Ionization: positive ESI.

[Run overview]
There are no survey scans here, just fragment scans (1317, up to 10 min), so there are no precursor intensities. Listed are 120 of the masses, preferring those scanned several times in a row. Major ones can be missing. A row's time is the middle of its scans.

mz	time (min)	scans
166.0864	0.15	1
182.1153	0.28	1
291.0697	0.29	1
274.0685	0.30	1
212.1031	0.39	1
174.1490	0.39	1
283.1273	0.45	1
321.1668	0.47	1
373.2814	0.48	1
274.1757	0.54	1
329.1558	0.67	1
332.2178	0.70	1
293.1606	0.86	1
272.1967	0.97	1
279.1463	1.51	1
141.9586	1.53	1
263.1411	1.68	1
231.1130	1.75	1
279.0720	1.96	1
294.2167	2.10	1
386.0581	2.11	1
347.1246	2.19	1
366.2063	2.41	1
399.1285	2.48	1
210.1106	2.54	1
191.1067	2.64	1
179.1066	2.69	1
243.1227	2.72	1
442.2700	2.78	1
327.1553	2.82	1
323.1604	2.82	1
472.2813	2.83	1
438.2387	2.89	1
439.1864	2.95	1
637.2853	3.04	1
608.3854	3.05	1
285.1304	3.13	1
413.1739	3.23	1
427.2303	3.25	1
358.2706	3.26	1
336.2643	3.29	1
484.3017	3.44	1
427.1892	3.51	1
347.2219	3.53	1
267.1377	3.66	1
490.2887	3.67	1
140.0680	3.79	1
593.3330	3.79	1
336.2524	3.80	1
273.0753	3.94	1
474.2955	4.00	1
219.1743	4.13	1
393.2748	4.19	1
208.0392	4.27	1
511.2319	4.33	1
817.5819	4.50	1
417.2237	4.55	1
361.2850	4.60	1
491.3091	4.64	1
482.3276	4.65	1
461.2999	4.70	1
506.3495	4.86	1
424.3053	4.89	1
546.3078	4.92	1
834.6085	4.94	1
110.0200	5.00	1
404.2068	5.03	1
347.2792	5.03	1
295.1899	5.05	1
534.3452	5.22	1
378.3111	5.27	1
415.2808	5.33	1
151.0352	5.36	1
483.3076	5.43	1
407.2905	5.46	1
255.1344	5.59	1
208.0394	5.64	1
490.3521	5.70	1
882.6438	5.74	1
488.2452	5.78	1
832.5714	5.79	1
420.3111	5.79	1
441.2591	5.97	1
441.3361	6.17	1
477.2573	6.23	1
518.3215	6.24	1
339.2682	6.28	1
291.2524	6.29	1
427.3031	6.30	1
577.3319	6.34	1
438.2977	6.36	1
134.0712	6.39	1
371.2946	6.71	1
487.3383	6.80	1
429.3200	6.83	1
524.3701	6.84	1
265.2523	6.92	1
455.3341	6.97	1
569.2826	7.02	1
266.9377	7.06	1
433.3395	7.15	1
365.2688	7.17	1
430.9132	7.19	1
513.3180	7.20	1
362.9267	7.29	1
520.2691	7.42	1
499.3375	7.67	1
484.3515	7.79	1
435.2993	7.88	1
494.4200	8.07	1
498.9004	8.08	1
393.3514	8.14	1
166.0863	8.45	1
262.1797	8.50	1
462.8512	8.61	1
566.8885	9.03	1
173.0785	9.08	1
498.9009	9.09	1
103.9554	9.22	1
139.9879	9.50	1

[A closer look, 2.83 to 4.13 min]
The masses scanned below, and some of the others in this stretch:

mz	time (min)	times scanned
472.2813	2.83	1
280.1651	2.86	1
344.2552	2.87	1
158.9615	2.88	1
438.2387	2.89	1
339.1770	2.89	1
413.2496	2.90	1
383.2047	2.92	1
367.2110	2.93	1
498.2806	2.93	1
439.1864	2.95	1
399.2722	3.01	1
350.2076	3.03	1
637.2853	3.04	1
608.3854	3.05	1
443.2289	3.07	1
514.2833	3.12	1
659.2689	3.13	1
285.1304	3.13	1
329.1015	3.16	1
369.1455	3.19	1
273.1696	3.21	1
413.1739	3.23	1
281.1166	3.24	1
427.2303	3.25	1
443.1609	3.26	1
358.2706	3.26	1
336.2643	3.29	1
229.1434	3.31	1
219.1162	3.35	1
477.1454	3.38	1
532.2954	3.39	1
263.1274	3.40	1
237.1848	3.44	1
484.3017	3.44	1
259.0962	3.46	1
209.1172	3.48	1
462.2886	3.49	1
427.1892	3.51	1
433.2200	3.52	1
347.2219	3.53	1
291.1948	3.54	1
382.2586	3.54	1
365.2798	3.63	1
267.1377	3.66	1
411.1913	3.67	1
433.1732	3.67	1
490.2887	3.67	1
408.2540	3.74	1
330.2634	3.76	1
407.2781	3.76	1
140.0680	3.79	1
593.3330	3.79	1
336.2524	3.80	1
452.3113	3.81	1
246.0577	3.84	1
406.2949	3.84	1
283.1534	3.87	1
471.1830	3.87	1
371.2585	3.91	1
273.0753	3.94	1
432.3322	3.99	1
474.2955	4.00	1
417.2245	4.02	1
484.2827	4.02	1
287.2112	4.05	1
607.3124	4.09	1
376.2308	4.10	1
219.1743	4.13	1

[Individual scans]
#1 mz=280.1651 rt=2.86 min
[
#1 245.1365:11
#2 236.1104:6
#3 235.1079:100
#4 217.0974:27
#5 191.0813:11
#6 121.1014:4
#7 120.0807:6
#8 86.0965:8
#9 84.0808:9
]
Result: Tentative composition C14H22N3O3+. (p = 0.66).
Fragment ions:
- 84.0808 = C5H10N+
- 86.0965 = C5H12N+
- 120.0807 = C8H10N+
- 121.1014 = C9H13+
- 191.0813 = C10H11N2O2+
- 217.0974 = C12H13N2O2+
- 235.1079 = C12H15N2O3+

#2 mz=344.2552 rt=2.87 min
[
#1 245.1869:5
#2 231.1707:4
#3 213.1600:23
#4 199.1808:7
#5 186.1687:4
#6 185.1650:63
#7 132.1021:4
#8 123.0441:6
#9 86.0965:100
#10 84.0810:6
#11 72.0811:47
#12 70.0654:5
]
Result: Ion C17H34N3O4+, likely [M+H]+ of C17H33N3O4; structure open. (p = 0.99).
Candidates for C17H33N3O4 [M+H]+, with the chance of each:
- 6% Val-Ile-Ile, CCC(C)C(NC(=O)C(NC(=O)C(N)C(C)C)C(C)CC)C(=O)O
- 4% Val-Ile-Leu, CCC(C)C(NC(=O)C(N)C(C)C)C(=O)NC(CC(C)C)C(=O)O
- 3% Val-Leu-Ile, CCC(C)C(NC(=O)C(CC(C)C)NC(=O)C(N)C(C)C)C(=O)O
- 87% something else
Fragment ions:
- 70.0654 = C4H8N+
- 72.0811 = C4H10N+
- 84.0810 = C5H10N+
- 86.0965 = C5H12N+
- 123.0441 = C7H7O2+
- 185.1650 = C10H21N2O+
- 199.1808 = C11H23N2O+
- 213.1600 = C11H21N2O2+
- 231.1707 = C11H23N2O3+
- 245.1869 = C12H25N2O3+

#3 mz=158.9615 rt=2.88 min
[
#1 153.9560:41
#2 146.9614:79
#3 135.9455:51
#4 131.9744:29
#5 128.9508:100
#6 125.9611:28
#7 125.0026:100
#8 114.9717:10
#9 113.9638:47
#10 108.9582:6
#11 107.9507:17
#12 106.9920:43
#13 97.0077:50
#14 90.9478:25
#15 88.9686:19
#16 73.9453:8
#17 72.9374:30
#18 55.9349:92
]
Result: Likely salt cluster ion. (p = 0.80)

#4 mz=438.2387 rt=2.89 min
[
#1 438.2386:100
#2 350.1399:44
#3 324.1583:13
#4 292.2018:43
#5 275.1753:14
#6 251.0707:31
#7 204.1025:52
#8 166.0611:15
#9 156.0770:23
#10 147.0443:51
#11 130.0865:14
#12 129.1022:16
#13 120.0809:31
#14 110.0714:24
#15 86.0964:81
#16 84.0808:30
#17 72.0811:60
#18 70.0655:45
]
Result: Tentatively Dicoumaroyl Spermidine, O=C(C=Cc1ccc(O)cc1)NCCCCNCCCNC(=O)C=Cc1ccc(O)cc1 (C25H31N3O4, [M+H]+). A better scan would help confirm this. (p = 0.61).
Candidates for C25H31N3O4 [M+H]+, with the chance of each:
- 61% Dicoumaroyl Spermidine, O=C(C=Cc1ccc(O)cc1)NCCCCNCCCNC(=O)C=Cc1ccc(O)cc1
- 4% O=C1CC(c2ccc(O)cc2)NCCCN(C(=O)C=Cc2ccc(O)cc2)CCCCN1
- 35% something else
Fragment ions:
- 70.0655 = C4H8N+
- 72.0811 = C4H10N+
- 84.0808 = C5H10N+
- 86.0964 = C5H12N+
- 110.0714 = C5H8N3+
- 120.0809 = C8H10N+
- 129.1022 = C6H13N2O+
- 130.0865 = C6H12NO2+
- 147.0443 = C9H7O2+
- 156.0770 = C6H10N3O2+
- 166.0611 = C7H8N3O2+
- 204.1025 = C12H14NO2+
- 251.0707 = C16H11O3+
- 275.1753 = C16H23N2O2+
- 292.2018 = C16H26N3O2+
- 324.1583 = C20H22NO3+
- 350.1399 = C21H20NO4+
- 438.2386 = precursor

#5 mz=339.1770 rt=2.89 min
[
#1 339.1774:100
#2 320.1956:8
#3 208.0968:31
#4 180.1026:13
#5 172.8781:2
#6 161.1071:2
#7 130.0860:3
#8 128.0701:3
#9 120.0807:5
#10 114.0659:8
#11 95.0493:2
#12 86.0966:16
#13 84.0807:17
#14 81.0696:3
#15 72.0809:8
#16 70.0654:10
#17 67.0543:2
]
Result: Small ions: 161.1071 C10H13N2+, 120.0807 C8H10N+, 114.0659 C4H8N3O+, 95.0493 C6H7O+, 86.0966 C5H12N+, 84.0807 C5H10N+, 81.0696 C6H9+, 72.0809 C4H10N+, 70.0654 C4H8N+, 67.0543 C5H7+. Often a marker: 86.0966 (leucine or isoleucine immonium), 84.0807 (lysine or pipecolate immonium), 70.0654 (proline immonium); isomers are possible. Candidate ion formulas, none certain: C14H23N6O4+, score 0.27. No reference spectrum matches.

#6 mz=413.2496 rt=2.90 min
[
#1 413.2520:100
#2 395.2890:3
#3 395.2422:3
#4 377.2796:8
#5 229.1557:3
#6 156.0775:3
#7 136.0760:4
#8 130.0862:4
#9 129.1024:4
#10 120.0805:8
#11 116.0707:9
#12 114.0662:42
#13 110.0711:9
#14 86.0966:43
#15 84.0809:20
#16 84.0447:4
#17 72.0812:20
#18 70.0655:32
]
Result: Tentative composition C17H37N2O9+. Another ion of the same compound would help confirm this. (p = 0.54).
Fragment ions:
- 70.0655 = C4H8N+
- 72.0812 = C4H10N+
- 84.0447 = C4H6NO+
- 84.0809 = C5H10N+
- 86.0966 = C5H12N+
- 120.0805 = C8H10N+
- 129.1024 = C6H13N2O+
- 130.0862 = C6H12NO2+
- 136.0760 = C8H10NO+
- 413.2520 = precursor

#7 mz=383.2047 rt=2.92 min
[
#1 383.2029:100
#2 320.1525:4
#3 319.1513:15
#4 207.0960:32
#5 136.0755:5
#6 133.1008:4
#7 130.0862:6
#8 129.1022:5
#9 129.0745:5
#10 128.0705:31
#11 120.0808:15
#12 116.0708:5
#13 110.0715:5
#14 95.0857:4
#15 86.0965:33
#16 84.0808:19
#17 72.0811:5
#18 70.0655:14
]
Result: Small ions: 133.1008 C10H13+, 120.0808 C8H10N+, 116.0708 C5H10NO2+, 95.0857 C7H11+, 86.0965 C5H12N+, 84.0808 C5H10N+, 72.0811 C4H10N+, 70.0655 C4H8N+. Often a marker: 120.0808 (phenylalanine immonium), 86.0965 (leucine or isoleucine immonium), 84.0808 (lysine or pipecolate immonium); isomers are possible. Formula: undetermined. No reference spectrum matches.

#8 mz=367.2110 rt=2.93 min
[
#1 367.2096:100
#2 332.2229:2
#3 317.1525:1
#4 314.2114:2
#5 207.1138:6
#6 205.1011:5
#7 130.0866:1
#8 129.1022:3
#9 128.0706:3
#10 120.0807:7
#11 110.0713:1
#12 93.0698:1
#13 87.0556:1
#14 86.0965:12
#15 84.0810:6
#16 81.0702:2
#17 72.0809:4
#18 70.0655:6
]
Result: Small ions: 130.0866 C6H12NO2+, 128.0706 C6H10NO2+, 120.0807 C8H10N+, 110.0713 C5H8N3+, 93.0698 C7H9+, 87.0556 C3H7N2O+, 86.0965 C5H12N+, 84.0810 C5H10N+, 81.0702 C6H9+, 72.0809 C4H10N+, 70.0655 C4H8N+. Often a marker: 120.0807 (phenylalanine immonium), 86.0965 (leucine or isoleucine immonium), 84.0810 (lysine or pipecolate immonium); isomers are possible. Formula: undetermined. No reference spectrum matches.

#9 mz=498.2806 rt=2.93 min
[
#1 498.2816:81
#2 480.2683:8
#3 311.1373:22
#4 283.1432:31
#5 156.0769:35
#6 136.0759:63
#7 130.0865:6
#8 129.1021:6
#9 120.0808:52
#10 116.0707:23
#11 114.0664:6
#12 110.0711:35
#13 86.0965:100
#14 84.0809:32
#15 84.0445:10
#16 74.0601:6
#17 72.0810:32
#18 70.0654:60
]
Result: Candidate ion formulas, none certain: C24H40N3O8+, score 0.57. The first would be C24H39N3O8 as [M+H]+. If C24H40N3O8+: peaks explained: 480.2683 C24H38N3O7+, 156.0769 C6H10N3O2+, 136.0759 C8H10NO+, 130.0865 C6H12NO2+, 129.1021 C6H13N2O+, 120.0808 C8H10N+, 116.0707 C5H10NO2+, 114.0664 C4H8N3O+, 110.0711 C5H8N3+, 86.0965 C5H12N+, 84.0809 C5H10N+, 84.0445 C4H6NO+, 74.0601 C3H8NO+, 72.0810 C4H10N+, 70.0654 C4H8N+. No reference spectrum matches.

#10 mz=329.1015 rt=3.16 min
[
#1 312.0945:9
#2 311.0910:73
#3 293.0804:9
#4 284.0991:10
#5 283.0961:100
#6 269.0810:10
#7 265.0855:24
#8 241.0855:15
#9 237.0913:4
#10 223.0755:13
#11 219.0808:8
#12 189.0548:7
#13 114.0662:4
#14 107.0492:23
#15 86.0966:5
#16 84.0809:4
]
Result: Composition C18H17O6+; not identified further. (p = 1.00).
Fragment ions:
- 107.0492 = C7H7O+
- 189.0548 = C11H9O3+
- 219.0808 = C16H11O+
- 223.0755 = C15H11O2+
- 237.0913 = C16H13O2+
- 241.0855 = C15H13O3+
- 265.0855 = C17H13O3+
- 269.0810 = C16H13O4+
- 283.0961 = C17H15O4+
- 293.0804 = C18H13O4+
- 311.0910 = C18H15O5+

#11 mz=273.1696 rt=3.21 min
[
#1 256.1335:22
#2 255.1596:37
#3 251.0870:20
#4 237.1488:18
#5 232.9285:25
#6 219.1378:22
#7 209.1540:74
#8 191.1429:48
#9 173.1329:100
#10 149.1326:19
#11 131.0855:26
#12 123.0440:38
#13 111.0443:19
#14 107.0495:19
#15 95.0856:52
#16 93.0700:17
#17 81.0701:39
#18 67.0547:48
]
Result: Tentative composition C14H25O5+. (p = 0.79).
Fragment ions:
- 67.0547 = C5H7+
- 81.0701 = C6H9+
- 93.0700 = C7H9+
- 95.0856 = C7H11+
- 107.0495 = C7H7O+
- 111.0443 = C6H7O2+
- 123.0440 = C7H7O2+
- 131.0855 = C10H11+
- 149.1326 = C11H17+
- 173.1329 = C13H17+
- 191.1429 = C13H19O+
- 209.1540 = C13H21O2+
- 219.1378 = C14H19O2+
- 237.1488 = C14H21O3+
- 255.1596 = C14H23O4+

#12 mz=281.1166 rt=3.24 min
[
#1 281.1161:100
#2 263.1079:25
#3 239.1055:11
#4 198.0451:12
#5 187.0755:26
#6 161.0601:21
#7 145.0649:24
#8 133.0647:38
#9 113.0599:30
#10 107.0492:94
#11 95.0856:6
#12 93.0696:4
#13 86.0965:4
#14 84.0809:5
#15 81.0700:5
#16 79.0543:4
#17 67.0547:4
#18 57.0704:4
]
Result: Composition C18H17O3+; not identified further. (p = 1.00).
Fragment ions:
- 81.0700 = C6H9+
- 93.0696 = C7H9+
- 95.0856 = C7H11+
- 107.0492 = C7H7O+
- 113.0599 = C6H9O2+
- 133.0647 = C9H9O+
- 145.0649 = C10H9O+
- 161.0601 = C10H9O2+
- 187.0755 = C12H11O2+
- 263.1079 = C18H15O2+
- 281.1161 = precursor

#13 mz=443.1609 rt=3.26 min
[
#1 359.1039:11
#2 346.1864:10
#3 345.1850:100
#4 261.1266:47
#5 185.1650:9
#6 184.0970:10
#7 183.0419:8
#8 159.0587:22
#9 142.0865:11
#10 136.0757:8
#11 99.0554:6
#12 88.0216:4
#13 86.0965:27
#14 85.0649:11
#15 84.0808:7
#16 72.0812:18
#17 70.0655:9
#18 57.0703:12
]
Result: Ion C16H32N2O8PS+, likely [M+H]+ of C16H31N2O8PS; structure open. (p = 0.90).
Fragment ions:
- 57.0703 = C4H9+
- 70.0655 = C4H8N+
- 72.0812 = C4H10N+
- 84.0808 = C5H10N+
- 85.0649 = C5H9O+
- 86.0965 = C5H12N+
- 99.0554 = C4H7N2O+
- 136.0757 = C8H10NO+
- 142.0865 = C7H12NO2+
- 159.0587 = C6H11N2OS+
- 183.0419 = C5H12O5P+
- 184.0970 = C9H14NO3+
- 185.1650 = C10H21N2O+
- 345.1850 = C16H29N2O4S+
- 359.1039 = C11H24N2O7PS+

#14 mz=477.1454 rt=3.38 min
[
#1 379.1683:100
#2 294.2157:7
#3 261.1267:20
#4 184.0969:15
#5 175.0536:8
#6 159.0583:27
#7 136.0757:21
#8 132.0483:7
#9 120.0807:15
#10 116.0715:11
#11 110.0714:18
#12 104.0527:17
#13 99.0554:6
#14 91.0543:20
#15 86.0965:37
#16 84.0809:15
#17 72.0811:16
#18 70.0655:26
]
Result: Ion C19H30N2O8PS+, likely [M+H]+ of C19H29N2O8PS; structure open. (p = 0.93).
Candidates for C19H29N2O8PS [M+H]+, with the chance of each:
- 22% CC(C)(COP(=O)(O)O)C(O)C(=O)NCCC(=O)NCCSC(=O)Cc1ccccc1 (in silico)
- 78% something else
Fragment ions:
- 70.0655 = C4H8N+
- 72.0811 = C4H10N+
- 84.0809 = C5H10N+
- 86.0965 = C5H12N+
- 91.0543 = C7H7+
- 99.0554 = C4H7N2O+
- 104.0527 = C4H10NS+
- 116.0715 = C5H10NO2+
- 120.0807 = C8H10N+
- 132.0483 = C5H10NOS+
- 136.0757 = C8H10NO+
- 159.0583 = C6H11N2OS+
- 184.0969 = C9H14NO3+
- 379.1683 = C19H27N2O4S+

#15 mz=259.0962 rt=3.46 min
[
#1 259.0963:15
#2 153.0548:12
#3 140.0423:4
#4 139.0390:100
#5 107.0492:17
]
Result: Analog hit: Equol | Oc1ccc(C2COc3cc(O)ccc3C2)cc1 | [M+H]+ | delta +15.9949 | +O. So [M+H]+ of C15H14O4. The formula is firmer than the structure.
Fragment ions:
- 107.0492 = C7H7O+
- 139.0390 = C7H7O3+
- 153.0548 = C8H9O3+
- 259.0963 = precursor

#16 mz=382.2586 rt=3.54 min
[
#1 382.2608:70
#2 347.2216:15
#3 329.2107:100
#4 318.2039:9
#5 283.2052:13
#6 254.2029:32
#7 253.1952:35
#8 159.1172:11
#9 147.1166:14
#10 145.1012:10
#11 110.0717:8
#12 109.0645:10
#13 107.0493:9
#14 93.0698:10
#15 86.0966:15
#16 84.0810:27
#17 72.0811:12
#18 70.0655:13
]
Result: Tentative composition C21H36NO5+. (p = 0.80).
Fragment ions:
- 70.0655 = C4H8N+
- 72.0811 = C4H10N+
- 84.0810 = C5H10N+
- 86.0966 = C5H12N+
- 93.0698 = C7H9+
- 107.0493 = C7H7O+
- 109.0645 = C7H9O+
- 145.1012 = C11H13+
- 147.1166 = C11H15+
- 159.1172 = C12H15+
- 253.1952 = C19H25+
- 254.2029 = C19H26+•
- 283.2052 = C20H27O+
- 329.2107 = C21H29O3+
- 347.2216 = C21H31O4+
- 382.2608 = precursor

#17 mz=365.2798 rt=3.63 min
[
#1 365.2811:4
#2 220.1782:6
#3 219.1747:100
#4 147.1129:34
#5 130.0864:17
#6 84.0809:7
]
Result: Ion C21H37N2O3+, likely [M+H]+ of C21H36N2O3; structure open. (p = 0.99).
Candidates for C21H36N2O3 [M+H]+, with the chance of each:
- 20% CC(C)(C)c1cc(CNCCCCC(N)C(=O)O)cc(C(C)(C)C)c1O (in silico)
- 80% something else
Fragment ions:
- 84.0809 = C5H10N+
- 130.0864 = C6H12NO2+
- 147.1129 = C6H15N2O2+
- 219.1747 = C15H23O+
- 365.2811 = precursor

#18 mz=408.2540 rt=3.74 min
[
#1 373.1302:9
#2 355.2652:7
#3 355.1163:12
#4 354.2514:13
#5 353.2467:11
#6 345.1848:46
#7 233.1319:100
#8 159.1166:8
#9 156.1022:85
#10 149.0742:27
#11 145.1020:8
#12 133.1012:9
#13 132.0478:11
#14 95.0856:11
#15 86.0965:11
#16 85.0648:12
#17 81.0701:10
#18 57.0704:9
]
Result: Candidate ion formulas, none certain: C26H34NO3+, score 0.55. If C26H34NO3+: fragment formulas: 353.2467 C24H33O2+, 345.1848 C24H25O2+, 233.1319 C18H17+, 159.1166 C12H15+, 156.1022 C8H14NO2+, 145.1020 C11H13+, 133.1012 C10H13+, 95.0856 C7H11+, 86.0965 C5H12N+, 85.0648 C5H9O+, 81.0701 C6H9+, 57.0704 C4H9+. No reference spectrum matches.

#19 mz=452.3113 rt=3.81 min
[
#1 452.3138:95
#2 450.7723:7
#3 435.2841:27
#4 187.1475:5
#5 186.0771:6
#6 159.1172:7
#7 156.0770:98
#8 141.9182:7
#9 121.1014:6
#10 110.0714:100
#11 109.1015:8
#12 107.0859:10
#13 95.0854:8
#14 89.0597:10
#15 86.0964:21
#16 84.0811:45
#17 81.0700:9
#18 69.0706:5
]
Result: Composition C24H42N3O5+; not identified further. (p = 0.90). Class: Carboxylic acids and derivatives. A better scan would help confirm this.
Fragment ions:
- 69.0706 = C5H9+
- 81.0700 = C6H9+
- 84.0811 = C5H10N+
- 86.0964 = C5H12N+
- 95.0854 = C7H11+
- 107.0859 = C8H11+
- 109.1015 = C8H13+
- 110.0714 = C5H8N3+
- 121.1014 = C9H13+
- 156.0770 = C6H10N3O2+
- 159.1172 = C12H15+
- 186.0771 = C8H12NO4+
- 187.1475 = C14H19+
- 435.2841 = C24H39N2O5+
- 452.3138 = precursor

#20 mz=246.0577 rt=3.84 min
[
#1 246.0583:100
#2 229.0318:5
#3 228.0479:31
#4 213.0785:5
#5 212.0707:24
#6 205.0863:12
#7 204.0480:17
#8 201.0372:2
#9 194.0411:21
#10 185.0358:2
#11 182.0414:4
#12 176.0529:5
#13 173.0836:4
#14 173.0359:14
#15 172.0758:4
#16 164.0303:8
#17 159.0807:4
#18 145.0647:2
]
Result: Ion C13H12NO2S+, likely [M+H]+ of C13H11NO2S; structure open. (p = 0.91).
Fragment ions:
- 145.0647 = C10H9O+
- 159.0807 = C11H11O+
- 172.0758 = C11H10NO+
- 173.0836 = C11H11NO+•
- 176.0529 = C10H10NS+
- 201.0372 = C12H9OS+
- 204.0480 = C11H10NOS+
- 212.0707 = C13H10NO2+
- 213.0785 = C13H11NO2+•
- 228.0479 = C13H10NOS+
- 229.0318 = C13H9O2S+
- 246.0583 = precursor

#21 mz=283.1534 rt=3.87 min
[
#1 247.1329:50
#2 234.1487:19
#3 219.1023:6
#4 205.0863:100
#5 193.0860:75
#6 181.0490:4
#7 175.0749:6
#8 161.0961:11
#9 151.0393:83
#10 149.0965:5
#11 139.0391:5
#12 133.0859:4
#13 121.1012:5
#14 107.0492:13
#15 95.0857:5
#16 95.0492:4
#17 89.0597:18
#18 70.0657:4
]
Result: Ion C15H23O5+, likely [M+H]+ of C15H22O5; structure open. (p = 0.85).
Fragment ions:
- 89.0597 = C4H9O2+
- 95.0857 = C7H11+
- 107.0492 = C7H7O+
- 121.1012 = C9H13+
- 133.0859 = C6H13O3+
- 139.0391 = C7H7O3+
- 149.0965 = C10H13O+
- 151.0393 = C8H7O3+
- 161.0961 = C11H13O+
- 181.0490 = C9H9O4+
- 193.0860 = C11H13O3+
- 205.0863 = C12H13O3+
- 219.1023 = C13H15O3+
- 247.1329 = C15H19O3+

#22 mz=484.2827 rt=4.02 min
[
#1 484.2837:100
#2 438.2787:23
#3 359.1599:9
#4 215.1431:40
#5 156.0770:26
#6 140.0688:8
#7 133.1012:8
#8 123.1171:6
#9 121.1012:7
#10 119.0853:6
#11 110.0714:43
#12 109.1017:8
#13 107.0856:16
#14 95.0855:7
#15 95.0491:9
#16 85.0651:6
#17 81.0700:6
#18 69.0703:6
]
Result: Precursor loses CH2O2 to 438.2787. Small ions: 133.1012 C10H13+, 123.1171 C9H15+, 121.1012 C9H13+, 119.0853 C9H11+, 110.0714 C5H8N3+, 109.1017 C8H13+, 107.0856 C8H11+, 95.0855 C7H11+, 95.0491 C6H7O+, 85.0651 C5H9O+, 81.0700 C6H9+, 69.0703 C5H9+. Often a marker: 110.0714 (histidine immonium); isomers are possible. Candidate ion formulas, none certain: C24H42N3O5S+, score 0.42; C27H38N3O5+, score 0.11. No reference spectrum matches.

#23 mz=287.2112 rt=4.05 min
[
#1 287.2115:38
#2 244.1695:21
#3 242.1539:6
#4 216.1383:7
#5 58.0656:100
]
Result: C18H27N2O+ fits the precursor's mass; [M+H]+ of C18H26N2O. Structure not assigned.
Fragment ions:
- 58.0656 = C3H8N+
- 216.1383 = C14H18NO+
- 242.1539 = C16H20NO+
- 244.1695 = C16H22NO+
- 287.2115 = precursor

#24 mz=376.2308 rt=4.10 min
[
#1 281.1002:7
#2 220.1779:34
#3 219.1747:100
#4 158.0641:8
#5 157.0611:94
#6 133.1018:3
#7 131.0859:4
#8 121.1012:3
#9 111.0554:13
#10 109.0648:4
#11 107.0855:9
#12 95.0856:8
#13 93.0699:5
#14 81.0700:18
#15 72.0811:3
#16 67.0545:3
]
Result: Small ions: 157.0611 C6H9N2O3+, 111.0554 C5H7N2O+, 107.0855 C8H11+, 95.0856 C7H11+, 81.0700 C6H9+. Formula: undetermined. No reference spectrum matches.

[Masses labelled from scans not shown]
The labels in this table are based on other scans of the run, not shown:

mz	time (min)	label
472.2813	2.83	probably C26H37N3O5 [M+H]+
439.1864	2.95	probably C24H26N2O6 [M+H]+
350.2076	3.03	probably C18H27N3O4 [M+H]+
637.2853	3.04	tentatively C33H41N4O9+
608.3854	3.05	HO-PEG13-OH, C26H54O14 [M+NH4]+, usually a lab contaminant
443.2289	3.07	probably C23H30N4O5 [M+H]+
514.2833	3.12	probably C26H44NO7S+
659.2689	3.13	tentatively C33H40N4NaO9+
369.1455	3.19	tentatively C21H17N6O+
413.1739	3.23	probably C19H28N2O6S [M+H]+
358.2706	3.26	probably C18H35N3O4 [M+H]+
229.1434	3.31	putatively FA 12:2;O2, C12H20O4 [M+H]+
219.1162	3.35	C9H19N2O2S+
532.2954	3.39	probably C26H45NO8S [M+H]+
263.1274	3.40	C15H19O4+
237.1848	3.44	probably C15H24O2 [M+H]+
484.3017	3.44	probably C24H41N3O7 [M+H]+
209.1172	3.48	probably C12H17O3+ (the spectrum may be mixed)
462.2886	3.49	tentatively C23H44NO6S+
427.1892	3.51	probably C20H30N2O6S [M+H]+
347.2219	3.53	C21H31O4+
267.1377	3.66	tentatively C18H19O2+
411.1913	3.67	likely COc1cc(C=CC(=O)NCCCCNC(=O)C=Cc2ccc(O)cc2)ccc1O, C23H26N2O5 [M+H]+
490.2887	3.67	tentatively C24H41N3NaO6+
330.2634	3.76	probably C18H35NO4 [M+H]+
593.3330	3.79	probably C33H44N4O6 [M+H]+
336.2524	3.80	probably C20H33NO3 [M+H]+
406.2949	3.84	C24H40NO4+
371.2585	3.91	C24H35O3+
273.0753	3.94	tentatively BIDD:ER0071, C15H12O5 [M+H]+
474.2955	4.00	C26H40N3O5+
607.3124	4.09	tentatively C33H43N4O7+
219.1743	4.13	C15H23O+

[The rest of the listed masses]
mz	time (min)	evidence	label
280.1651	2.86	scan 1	tentatively C14H22N3O3+
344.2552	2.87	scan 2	probably C17H33N3O4 [M+H]+
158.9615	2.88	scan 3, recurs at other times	probably a salt cluster ion (perhaps background, or a peak's tail)
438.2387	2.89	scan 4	tentatively Dicoumaroyl Spermidine, C25H31N3O4 [M+H]+
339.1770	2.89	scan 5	unlabelled
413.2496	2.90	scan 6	tentatively C17H37N2O9+
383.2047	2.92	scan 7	unlabelled
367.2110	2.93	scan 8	unlabelled
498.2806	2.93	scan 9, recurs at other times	unlabelled (perhaps background, or a peak's tail)
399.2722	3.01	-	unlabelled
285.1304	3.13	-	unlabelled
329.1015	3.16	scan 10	C18H17O6+
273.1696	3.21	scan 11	tentatively C14H25O5+
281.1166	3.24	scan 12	C18H17O3+
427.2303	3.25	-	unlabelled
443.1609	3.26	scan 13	probably C16H31N2O8PS [M+H]+
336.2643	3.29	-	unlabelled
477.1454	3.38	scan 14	probably C19H29N2O8PS [M+H]+
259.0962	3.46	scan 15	probably C15H14O4 [M+H]+
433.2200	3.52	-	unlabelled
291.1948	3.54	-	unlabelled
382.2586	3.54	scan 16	tentatively C21H36NO5+
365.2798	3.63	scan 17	probably C21H36N2O3 [M+H]+
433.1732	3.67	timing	probably [M+Na]+ of the molecule that gives 411.1913 (C23H26N2O5)
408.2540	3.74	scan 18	unlabelled
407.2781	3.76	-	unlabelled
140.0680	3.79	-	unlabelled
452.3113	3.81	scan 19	probably C24H42N3O5+
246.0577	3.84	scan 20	probably C13H11NO2S [M+H]+
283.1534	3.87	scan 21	probably C15H22O5 [M+H]+
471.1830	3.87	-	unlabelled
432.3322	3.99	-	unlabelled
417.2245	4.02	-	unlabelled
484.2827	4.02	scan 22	unlabelled
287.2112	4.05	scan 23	probably C18H26N2O [M+H]+
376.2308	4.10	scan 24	unlabelled

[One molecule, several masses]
- At 3.67 min, 2 masses probably come from one molecule, likely COc1cc(C=CC(=O)NCCCCNC(=O)C=Cc2ccc(O)cc2)ccc1O (C23H26N2O5): 411.1913 [M+H]+ and 433.1732 [M+Na]+.